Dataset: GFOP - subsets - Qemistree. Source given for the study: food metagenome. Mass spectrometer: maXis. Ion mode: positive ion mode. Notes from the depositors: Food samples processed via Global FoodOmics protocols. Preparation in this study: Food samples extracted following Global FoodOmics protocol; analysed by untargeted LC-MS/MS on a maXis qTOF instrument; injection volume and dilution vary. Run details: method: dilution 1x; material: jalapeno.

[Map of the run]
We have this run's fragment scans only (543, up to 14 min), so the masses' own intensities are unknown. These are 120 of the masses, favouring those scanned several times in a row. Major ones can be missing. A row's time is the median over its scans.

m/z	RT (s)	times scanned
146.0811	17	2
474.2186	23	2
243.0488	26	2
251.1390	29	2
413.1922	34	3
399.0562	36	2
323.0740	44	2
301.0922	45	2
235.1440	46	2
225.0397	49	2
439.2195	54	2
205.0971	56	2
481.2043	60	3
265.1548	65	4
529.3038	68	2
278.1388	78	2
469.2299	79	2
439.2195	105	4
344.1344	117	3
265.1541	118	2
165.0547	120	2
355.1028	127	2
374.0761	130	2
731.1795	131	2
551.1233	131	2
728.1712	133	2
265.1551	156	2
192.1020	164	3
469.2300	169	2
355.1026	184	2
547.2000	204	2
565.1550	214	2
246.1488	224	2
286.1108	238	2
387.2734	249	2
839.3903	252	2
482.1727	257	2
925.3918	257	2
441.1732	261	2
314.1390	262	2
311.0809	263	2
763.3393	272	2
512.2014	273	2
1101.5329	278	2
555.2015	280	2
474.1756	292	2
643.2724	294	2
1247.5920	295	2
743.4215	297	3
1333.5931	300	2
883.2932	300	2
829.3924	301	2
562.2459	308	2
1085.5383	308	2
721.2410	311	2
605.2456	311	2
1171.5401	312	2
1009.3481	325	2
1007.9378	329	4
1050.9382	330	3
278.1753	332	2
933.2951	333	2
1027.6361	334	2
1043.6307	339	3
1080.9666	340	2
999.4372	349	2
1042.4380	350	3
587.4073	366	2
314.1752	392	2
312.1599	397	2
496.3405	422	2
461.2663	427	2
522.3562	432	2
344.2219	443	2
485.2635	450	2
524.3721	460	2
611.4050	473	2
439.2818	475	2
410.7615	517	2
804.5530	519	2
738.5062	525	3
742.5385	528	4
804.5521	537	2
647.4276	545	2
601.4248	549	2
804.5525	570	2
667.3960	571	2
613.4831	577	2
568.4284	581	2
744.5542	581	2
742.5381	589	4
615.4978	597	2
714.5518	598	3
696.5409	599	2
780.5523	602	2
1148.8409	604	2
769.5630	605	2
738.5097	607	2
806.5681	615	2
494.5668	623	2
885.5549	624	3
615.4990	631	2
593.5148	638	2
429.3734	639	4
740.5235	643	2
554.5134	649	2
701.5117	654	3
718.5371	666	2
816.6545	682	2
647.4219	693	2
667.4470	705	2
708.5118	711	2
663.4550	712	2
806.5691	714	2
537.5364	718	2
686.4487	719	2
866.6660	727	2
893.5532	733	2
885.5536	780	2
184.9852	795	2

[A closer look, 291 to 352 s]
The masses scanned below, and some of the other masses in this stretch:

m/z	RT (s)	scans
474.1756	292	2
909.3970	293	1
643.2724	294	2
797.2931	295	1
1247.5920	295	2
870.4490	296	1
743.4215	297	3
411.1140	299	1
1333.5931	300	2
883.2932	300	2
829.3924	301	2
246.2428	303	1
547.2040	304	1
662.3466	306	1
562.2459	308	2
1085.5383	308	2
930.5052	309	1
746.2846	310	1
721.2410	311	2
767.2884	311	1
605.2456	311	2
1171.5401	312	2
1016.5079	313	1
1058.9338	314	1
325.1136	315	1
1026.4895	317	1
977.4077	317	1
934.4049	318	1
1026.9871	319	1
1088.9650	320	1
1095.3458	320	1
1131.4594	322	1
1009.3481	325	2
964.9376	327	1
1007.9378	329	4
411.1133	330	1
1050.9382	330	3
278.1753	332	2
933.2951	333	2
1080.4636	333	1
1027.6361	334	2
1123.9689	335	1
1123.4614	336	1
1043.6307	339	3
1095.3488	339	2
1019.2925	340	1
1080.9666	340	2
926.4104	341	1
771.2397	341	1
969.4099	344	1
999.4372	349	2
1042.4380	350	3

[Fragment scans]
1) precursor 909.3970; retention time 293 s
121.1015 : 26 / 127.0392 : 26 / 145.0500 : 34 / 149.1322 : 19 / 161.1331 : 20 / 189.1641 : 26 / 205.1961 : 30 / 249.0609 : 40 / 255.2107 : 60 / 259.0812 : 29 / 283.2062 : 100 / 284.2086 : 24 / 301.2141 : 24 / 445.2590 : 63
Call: Best ion formula, uncertain: C41H65O22+.
Peaks: 121.1015 C9H13+; 127.0392 C6H7O3+; 145.0500 C6H9O4+; 149.1322 C11H17+; 161.1331 C12H17+; 189.1641 C14H21+; 249.0609 C9H13O8+; 255.2107 C19H27+; 259.0812 C11H15O7+; 283.2062 C20H27O+; 445.2590 C26H37O6+

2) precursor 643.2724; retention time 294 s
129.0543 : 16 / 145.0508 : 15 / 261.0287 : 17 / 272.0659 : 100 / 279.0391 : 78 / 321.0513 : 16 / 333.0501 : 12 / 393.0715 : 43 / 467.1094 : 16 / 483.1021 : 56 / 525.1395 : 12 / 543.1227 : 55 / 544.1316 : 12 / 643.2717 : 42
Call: By mass alone: 145.0508 C7H5N4+.

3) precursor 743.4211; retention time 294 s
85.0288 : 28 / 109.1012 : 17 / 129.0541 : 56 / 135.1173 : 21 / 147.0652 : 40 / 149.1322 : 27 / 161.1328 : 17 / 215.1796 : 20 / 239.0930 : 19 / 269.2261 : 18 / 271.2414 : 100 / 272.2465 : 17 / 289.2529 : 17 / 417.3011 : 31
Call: C38H63O14+; most likely C38H62O14 as [M+H]+. No structure assigned. Likely class: Prenol lipids.
Peaks: 85.0288 C4H5O2+; 109.1012 C8H13+; 129.0541 C6H9O3+; 135.1173 C10H15+; 147.0652 C6H11O4+; 149.1322 C11H17+; 161.1328 C12H17+; 215.1796 C16H23+; 269.2261 C20H29+; 271.2414 C20H31+; 289.2529 C20H33O+; 417.3011 C26H41O4+

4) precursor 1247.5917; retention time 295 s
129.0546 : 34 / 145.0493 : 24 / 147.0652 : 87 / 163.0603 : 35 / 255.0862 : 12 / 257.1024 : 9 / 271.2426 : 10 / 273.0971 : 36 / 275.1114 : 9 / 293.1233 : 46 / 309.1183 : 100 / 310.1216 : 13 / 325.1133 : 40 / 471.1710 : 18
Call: [M+H]+ of C56H94O30; a weak lead is C=CC(C)(CCC=C(C)CCC=C(C)CCC=C(C)COC1OC(COC2OC(C)C(O)C(O)C2O)C(OC2OC(C)C(OC3OC(CO)C(O)C(O)C3O)C(O)C2O)C(O)C1O)OC1OC(CO)C(O)C(O)C1OC1OC(CO)C(O)C(O)C1O or something close to it. Likely class: Prenol lipids.
Peaks: 129.0546 C6H9O3+; 145.0493 C6H9O4+; 147.0652 C6H11O4+; 163.0603 C6H11O5+; 255.0862 C12H15O6+; 257.1024 C12H17O6+; 271.2426 C20H31+; 273.0971 C12H17O7+; 275.1114 C12H19O7+; 293.1233 C12H21O8+; 309.1183 C12H21O9+; 325.1133 C12H21O10+; 471.1710 C18H31O14+

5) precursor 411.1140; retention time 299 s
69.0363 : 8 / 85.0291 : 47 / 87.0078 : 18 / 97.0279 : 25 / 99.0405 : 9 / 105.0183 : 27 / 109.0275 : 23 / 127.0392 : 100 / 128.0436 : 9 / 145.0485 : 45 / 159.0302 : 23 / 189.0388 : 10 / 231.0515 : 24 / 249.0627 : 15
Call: Neutral losses: C6H12O6 to 231.0515, C12H20O10 to 87.0078. By mass alone: 127.0392 C6H7O3+, 105.0183 C3H5O4+, 87.0078 C3H3O3+, 85.0291 C4H5O2+. Tentative formulas, best first: C16H19N4O9+, score 0.16.

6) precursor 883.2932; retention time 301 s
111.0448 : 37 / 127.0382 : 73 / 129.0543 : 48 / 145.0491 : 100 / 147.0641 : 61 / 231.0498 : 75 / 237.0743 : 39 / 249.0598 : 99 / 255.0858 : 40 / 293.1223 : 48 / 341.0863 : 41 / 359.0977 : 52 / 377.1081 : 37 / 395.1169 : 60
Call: C33H55O27+; most likely C33H54O27 as [M+H]+. No structure assigned.
Peaks: 111.0448 C6H7O2+; 127.0382 C6H7O3+; 129.0543 C6H9O3+; 145.0491 C6H9O4+; 231.0498 C9H11O7+; 249.0598 C9H13O8+; 255.0858 C12H15O6+; 293.1223 C12H21O8+; 341.0863 C15H17O9+; 359.0977 C15H19O10+; 377.1081 C15H21O11+; 395.1169 C15H23O12+

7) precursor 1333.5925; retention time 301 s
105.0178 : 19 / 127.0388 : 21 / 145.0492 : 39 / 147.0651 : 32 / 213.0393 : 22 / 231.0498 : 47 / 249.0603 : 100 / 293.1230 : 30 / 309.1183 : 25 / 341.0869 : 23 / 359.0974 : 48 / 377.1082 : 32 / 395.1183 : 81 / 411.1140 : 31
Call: By mass alone: 127.0388 C6H7O3+, 105.0178 C3H5O4+.

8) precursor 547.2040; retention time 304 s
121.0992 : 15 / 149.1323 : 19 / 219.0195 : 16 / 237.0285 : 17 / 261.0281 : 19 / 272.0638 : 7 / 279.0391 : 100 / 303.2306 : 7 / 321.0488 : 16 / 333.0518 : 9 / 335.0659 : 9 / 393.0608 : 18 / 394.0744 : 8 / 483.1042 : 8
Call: By mass alone: 149.1323 C11H17+.

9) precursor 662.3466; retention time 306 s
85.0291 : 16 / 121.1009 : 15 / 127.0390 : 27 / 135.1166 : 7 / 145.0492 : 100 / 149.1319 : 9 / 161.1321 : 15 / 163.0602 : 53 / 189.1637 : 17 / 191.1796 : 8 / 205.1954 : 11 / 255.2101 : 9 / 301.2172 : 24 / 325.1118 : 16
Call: By mass alone: 163.0602 C6H11O5+, 161.1321 C12H17+, 149.1319 C11H17+, 135.1166 C10H15+, 127.0390 C6H7O3+, 121.1009 C9H13+, 85.0291 C4H5O2+.

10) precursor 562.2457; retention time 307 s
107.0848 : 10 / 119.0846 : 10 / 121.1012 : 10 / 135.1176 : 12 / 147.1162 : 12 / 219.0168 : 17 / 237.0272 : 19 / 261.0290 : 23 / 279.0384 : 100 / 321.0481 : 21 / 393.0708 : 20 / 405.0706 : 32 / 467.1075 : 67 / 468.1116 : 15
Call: By mass alone: 147.1162 C11H15+, 121.1012 C9H13+, 107.0848 C8H11+.

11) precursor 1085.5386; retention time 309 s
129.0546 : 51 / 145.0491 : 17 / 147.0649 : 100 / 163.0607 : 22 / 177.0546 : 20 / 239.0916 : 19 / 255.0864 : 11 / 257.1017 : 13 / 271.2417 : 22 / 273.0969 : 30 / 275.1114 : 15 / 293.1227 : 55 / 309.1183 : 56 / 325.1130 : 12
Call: Capsianoside ii, C50H84O25, [M+H]+, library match (level 2). SMILES C=CC(C)(CCC=C(C)CCC=C(C)CCC=C(C)COC1OC(C)C(O)C(OC2OC(COC3OC(C)C(O)C(O)C3O)C(O)C(O)C2O)C1O)OC1OC(CO)C(O)C(O)C1OC1OC(CO)C(O)C(O)C1O Isomers are not excluded.
Peaks: 129.0546 C6H9O3+; 145.0491 C6H9O4+; 147.0649 C6H11O4+; 163.0607 C6H11O5+; 239.0916 C12H15O5+; 255.0864 C12H15O6+; 257.1017 C12H17O6+; 271.2417 C20H31+; 273.0969 C12H17O7+; 275.1114 C12H19O7+; 293.1227 C12H21O8+; 309.1183 C12H21O9+; 325.1130 C12H21O10+

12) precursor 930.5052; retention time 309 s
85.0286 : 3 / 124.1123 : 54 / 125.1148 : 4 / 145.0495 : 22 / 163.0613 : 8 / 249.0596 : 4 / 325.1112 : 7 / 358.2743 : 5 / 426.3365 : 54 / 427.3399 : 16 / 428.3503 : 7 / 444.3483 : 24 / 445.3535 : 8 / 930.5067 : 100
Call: Best ion formula, uncertain: C46H76NO18+.
Candidates for C46H75NO18 [M+H]+, with the chance of each: CCC=CCC=CCC=CCC=CCC=CCC(=O)NC(COC1OC(CO)C(OC2OC(CO)C(OC3OC(CO)C(O)C(O)C3O)C(O)C2O)C(O)C1O)C(O)C=CCCCCC, p=0.05; CCC=CCC=CCC=CCC=CCC=CCCCC(=O)NC(COC1OC(CO)C(OC2OC(CO)C(OC3OC(CO)C(O)C(O)C3O)C(O)C2O)C(O)C1O)C(O)C=CCCC, p=0.05; something else, p=0.90
Peaks: 85.0286 C4H5O2+; 124.1123 C8H14N+; 145.0495 C6H9O4+; 249.0596 C9H13O8+; 325.1112 C12H21O10+; 358.2743 C23H36NO2+; 426.3365 C28H44NO2+; 428.3503 C28H46NO2+; 444.3483 C28H46NO3+; 930.5067 precursor

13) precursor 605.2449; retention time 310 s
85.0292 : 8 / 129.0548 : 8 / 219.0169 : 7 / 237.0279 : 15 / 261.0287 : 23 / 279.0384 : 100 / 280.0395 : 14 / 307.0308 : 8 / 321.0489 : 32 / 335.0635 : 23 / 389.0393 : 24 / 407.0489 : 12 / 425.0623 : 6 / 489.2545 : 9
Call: By mass alone: 129.0548 C6H9O3+.

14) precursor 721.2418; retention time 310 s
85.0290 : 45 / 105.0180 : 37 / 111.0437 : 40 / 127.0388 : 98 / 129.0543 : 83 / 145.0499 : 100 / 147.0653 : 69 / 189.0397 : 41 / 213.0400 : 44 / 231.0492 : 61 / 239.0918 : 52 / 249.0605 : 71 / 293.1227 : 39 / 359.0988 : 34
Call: C27H45O22+; most likely C27H44O22 as [M+H]+. No structure assigned.
Peaks: 85.0290 C4H5O2+; 105.0180 C3H5O4+; 111.0437 C6H7O2+; 127.0388 C6H7O3+; 129.0543 C6H9O3+; 145.0499 C6H9O4+; 147.0653 C6H11O4+; 189.0397 C7H9O6+; 213.0400 C9H9O6+; 231.0492 C9H11O7+; 239.0918 C12H15O5+; 249.0605 C9H13O8+; 293.1227 C12H21O8+; 359.0988 C15H19O10+

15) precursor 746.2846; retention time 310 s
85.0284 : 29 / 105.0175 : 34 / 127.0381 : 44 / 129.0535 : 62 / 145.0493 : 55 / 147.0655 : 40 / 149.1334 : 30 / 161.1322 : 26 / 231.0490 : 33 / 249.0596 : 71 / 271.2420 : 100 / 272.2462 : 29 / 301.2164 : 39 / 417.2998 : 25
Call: By mass alone: 161.1322 C12H17+, 105.0175 C3H5O4+, 85.0284 C4H5O2+.

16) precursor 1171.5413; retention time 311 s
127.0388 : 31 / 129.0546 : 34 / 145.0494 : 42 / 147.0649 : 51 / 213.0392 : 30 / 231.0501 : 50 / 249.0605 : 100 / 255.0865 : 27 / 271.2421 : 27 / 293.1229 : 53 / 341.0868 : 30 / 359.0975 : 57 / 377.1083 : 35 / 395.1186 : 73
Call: Ion formula C53H87O28+; adduct and structure open.
Peaks: 127.0388 C6H7O3+; 129.0546 C6H9O3+; 145.0494 C6H9O4+; 147.0649 C6H11O4+; 213.0392 C9H9O6+; 231.0501 C9H11O7+; 249.0605 C9H13O8+; 255.0865 C12H15O6+; 271.2421 C20H31+; 293.1229 C12H21O8+; 341.0868 C15H17O9+; 359.0975 C15H19O10+; 377.1083 C15H21O11+; 395.1186 C15H23O12+

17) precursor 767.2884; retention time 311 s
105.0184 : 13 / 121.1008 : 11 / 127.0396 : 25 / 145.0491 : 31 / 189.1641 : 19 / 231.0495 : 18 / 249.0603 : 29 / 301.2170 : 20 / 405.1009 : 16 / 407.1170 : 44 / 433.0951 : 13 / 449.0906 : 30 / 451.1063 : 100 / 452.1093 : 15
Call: By mass alone: 127.0396 C6H7O3+, 121.1008 C9H13+, 105.0184 C3H5O4+.

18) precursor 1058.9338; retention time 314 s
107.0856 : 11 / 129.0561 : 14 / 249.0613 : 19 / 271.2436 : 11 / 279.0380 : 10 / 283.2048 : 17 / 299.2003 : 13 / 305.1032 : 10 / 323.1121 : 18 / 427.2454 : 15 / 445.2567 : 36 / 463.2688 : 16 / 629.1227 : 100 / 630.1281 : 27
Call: By mass alone: 107.0856 C8H11+.

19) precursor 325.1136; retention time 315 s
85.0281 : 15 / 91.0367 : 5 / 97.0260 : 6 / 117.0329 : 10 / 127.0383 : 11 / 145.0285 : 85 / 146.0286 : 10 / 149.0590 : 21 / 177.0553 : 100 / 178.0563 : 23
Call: By mass alone: 85.0281 C4H5O2+. Tentative formulas, best first: C9H23N2NaO7P+, score 0.08.

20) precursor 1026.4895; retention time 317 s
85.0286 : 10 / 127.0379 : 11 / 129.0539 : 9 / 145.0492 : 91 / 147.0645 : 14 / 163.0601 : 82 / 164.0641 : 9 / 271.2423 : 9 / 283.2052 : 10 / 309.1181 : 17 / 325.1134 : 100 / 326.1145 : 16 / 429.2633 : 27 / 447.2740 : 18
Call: By mass alone: 85.0286 C4H5O2+.

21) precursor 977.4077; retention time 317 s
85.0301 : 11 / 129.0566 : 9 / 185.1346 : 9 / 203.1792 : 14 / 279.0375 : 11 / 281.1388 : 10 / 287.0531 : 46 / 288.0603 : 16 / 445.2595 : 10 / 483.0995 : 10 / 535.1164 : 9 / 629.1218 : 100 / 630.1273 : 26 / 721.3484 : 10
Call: Unknown.

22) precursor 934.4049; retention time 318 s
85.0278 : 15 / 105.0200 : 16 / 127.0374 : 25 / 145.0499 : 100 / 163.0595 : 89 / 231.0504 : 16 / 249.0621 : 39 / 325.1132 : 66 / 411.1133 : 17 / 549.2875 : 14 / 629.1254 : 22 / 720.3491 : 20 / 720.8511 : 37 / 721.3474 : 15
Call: By mass alone: 85.0278 C4H5O2+.

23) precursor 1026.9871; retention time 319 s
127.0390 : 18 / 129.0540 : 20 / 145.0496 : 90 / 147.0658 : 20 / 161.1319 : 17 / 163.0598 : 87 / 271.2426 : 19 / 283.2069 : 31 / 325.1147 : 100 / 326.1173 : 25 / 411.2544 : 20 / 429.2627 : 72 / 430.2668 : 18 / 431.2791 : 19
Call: By mass alone: 161.1319 C12H17+, 145.0496 C6H9O4+, 127.0390 C6H7O3+.

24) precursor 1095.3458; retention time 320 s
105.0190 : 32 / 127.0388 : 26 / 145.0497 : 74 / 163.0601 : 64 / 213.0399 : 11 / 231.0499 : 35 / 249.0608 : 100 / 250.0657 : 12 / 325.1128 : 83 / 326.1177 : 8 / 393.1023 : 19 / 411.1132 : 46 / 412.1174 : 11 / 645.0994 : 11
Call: By mass alone: 127.0388 C6H7O3+.

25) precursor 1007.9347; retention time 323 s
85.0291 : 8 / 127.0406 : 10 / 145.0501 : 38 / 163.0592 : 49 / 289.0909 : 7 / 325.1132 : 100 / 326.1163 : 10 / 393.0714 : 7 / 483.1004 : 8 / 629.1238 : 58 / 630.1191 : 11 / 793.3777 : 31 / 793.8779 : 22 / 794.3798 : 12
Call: By mass alone: 85.0291 C4H5O2+.

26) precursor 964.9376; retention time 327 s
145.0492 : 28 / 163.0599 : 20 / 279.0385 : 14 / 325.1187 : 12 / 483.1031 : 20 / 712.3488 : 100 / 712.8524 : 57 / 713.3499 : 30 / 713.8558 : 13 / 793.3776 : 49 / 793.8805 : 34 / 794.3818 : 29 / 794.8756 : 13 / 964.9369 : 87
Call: Unassigned.

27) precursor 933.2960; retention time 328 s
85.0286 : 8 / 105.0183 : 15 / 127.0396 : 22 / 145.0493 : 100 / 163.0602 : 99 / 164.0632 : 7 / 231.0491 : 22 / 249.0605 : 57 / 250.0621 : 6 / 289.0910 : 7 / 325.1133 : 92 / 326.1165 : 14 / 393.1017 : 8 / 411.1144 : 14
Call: By mass alone: 127.0396 C6H7O3+, 105.0183 C3H5O4+, 85.0286 C4H5O2+.

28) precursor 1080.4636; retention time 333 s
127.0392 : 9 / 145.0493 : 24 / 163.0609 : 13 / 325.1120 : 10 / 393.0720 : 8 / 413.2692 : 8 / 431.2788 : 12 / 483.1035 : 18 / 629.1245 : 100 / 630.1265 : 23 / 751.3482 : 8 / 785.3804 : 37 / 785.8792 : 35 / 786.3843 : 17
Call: By mass alone: 127.0392 C6H7O3+.

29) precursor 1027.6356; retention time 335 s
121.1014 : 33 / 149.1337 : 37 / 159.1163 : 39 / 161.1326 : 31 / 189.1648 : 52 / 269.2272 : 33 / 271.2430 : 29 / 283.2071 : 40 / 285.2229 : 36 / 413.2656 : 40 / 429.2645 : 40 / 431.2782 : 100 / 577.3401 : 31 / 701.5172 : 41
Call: By mass alone: 161.1326 C12H17+, 159.1163 C12H15+, 121.1014 C9H13+.

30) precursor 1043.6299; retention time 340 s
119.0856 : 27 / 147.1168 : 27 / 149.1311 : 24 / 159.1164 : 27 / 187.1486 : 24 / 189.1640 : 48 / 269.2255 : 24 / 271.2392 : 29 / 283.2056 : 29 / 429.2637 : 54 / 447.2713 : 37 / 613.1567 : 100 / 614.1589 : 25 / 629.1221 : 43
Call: By mass alone: 159.1164 C12H15+, 147.1168 C11H15+, 119.0856 C9H11+.

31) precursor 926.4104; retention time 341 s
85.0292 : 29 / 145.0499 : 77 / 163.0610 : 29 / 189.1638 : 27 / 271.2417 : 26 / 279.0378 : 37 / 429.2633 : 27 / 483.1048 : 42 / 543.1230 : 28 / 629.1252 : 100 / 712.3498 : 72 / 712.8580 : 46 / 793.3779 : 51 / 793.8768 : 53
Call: Unknown.

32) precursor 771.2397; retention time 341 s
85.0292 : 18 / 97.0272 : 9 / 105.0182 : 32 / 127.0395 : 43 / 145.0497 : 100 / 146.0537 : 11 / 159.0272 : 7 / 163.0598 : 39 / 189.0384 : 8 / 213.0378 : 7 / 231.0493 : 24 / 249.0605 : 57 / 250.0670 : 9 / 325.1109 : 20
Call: By mass alone: 127.0395 C6H7O3+, 105.0182 C3H5O4+.

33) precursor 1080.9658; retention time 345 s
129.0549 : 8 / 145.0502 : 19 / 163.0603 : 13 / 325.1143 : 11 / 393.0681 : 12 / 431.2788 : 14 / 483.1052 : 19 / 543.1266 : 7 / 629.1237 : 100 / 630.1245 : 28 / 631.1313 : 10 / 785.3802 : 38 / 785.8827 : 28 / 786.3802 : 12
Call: By mass alone: 129.0549 C6H9O3+.

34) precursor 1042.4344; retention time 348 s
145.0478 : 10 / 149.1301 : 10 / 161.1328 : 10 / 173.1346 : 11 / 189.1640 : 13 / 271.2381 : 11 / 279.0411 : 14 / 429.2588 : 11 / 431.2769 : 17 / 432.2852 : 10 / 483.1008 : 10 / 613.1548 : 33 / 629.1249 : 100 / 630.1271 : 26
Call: By mass alone: 161.1328 C12H17+.

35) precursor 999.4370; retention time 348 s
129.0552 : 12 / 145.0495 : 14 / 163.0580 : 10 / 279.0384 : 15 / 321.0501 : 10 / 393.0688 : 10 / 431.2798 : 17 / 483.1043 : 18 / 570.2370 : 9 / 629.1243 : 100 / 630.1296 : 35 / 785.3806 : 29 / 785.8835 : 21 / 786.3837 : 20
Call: By mass alone: 129.0552 C6H9O3+.

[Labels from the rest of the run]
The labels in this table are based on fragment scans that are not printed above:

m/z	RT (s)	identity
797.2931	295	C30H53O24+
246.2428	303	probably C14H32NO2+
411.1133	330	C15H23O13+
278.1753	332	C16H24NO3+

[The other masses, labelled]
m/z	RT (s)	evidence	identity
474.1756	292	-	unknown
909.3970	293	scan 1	tentatively C41H65O22+
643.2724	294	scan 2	unknown
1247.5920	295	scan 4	tentatively C=CC(C)(CCC=C(C)CCC=C(C)CCC=C(C)COC1OC(COC2OC(C)C(O)C(O)C2O)C(OC2OC(C)C(OC3OC(CO)C(O)C(O)C3O)C(O)C2O)C(O)C1O)OC1OC(CO)C(O)C(O)C1OC1OC(CO)C(O)C(O)C1O or an isomer, C56H94O30 [M+H]+
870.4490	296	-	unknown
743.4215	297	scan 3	probably C38H62O14 [M+H]+
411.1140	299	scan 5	unknown
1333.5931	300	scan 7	unknown
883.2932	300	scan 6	probably C33H54O27 [M+H]+
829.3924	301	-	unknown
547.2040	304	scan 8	unknown
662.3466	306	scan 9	unknown
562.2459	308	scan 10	unknown
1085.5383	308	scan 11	putatively Capsianoside ii or an isomer, C50H84O25 [M+H]+
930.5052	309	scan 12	tentatively C46H76NO18+
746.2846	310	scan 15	unknown
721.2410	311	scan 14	probably C27H44O22 [M+H]+
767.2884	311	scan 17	unknown
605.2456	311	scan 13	unknown
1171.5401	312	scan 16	C53H87O28+
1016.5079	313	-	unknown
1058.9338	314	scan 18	unknown
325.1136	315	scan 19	unknown
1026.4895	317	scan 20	unknown
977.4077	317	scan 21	unknown
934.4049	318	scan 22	unknown
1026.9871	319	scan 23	unknown
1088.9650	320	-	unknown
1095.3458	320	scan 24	unknown
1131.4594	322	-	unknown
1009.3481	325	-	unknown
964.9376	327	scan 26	unknown
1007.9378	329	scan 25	unknown
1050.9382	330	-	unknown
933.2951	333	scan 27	unknown
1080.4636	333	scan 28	unknown
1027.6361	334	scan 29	unknown
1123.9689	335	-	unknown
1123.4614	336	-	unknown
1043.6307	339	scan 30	unknown
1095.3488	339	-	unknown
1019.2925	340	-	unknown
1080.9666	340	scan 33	unknown
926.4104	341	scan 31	unknown
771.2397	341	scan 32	unknown
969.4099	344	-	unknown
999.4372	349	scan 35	unknown
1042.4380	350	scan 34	unknown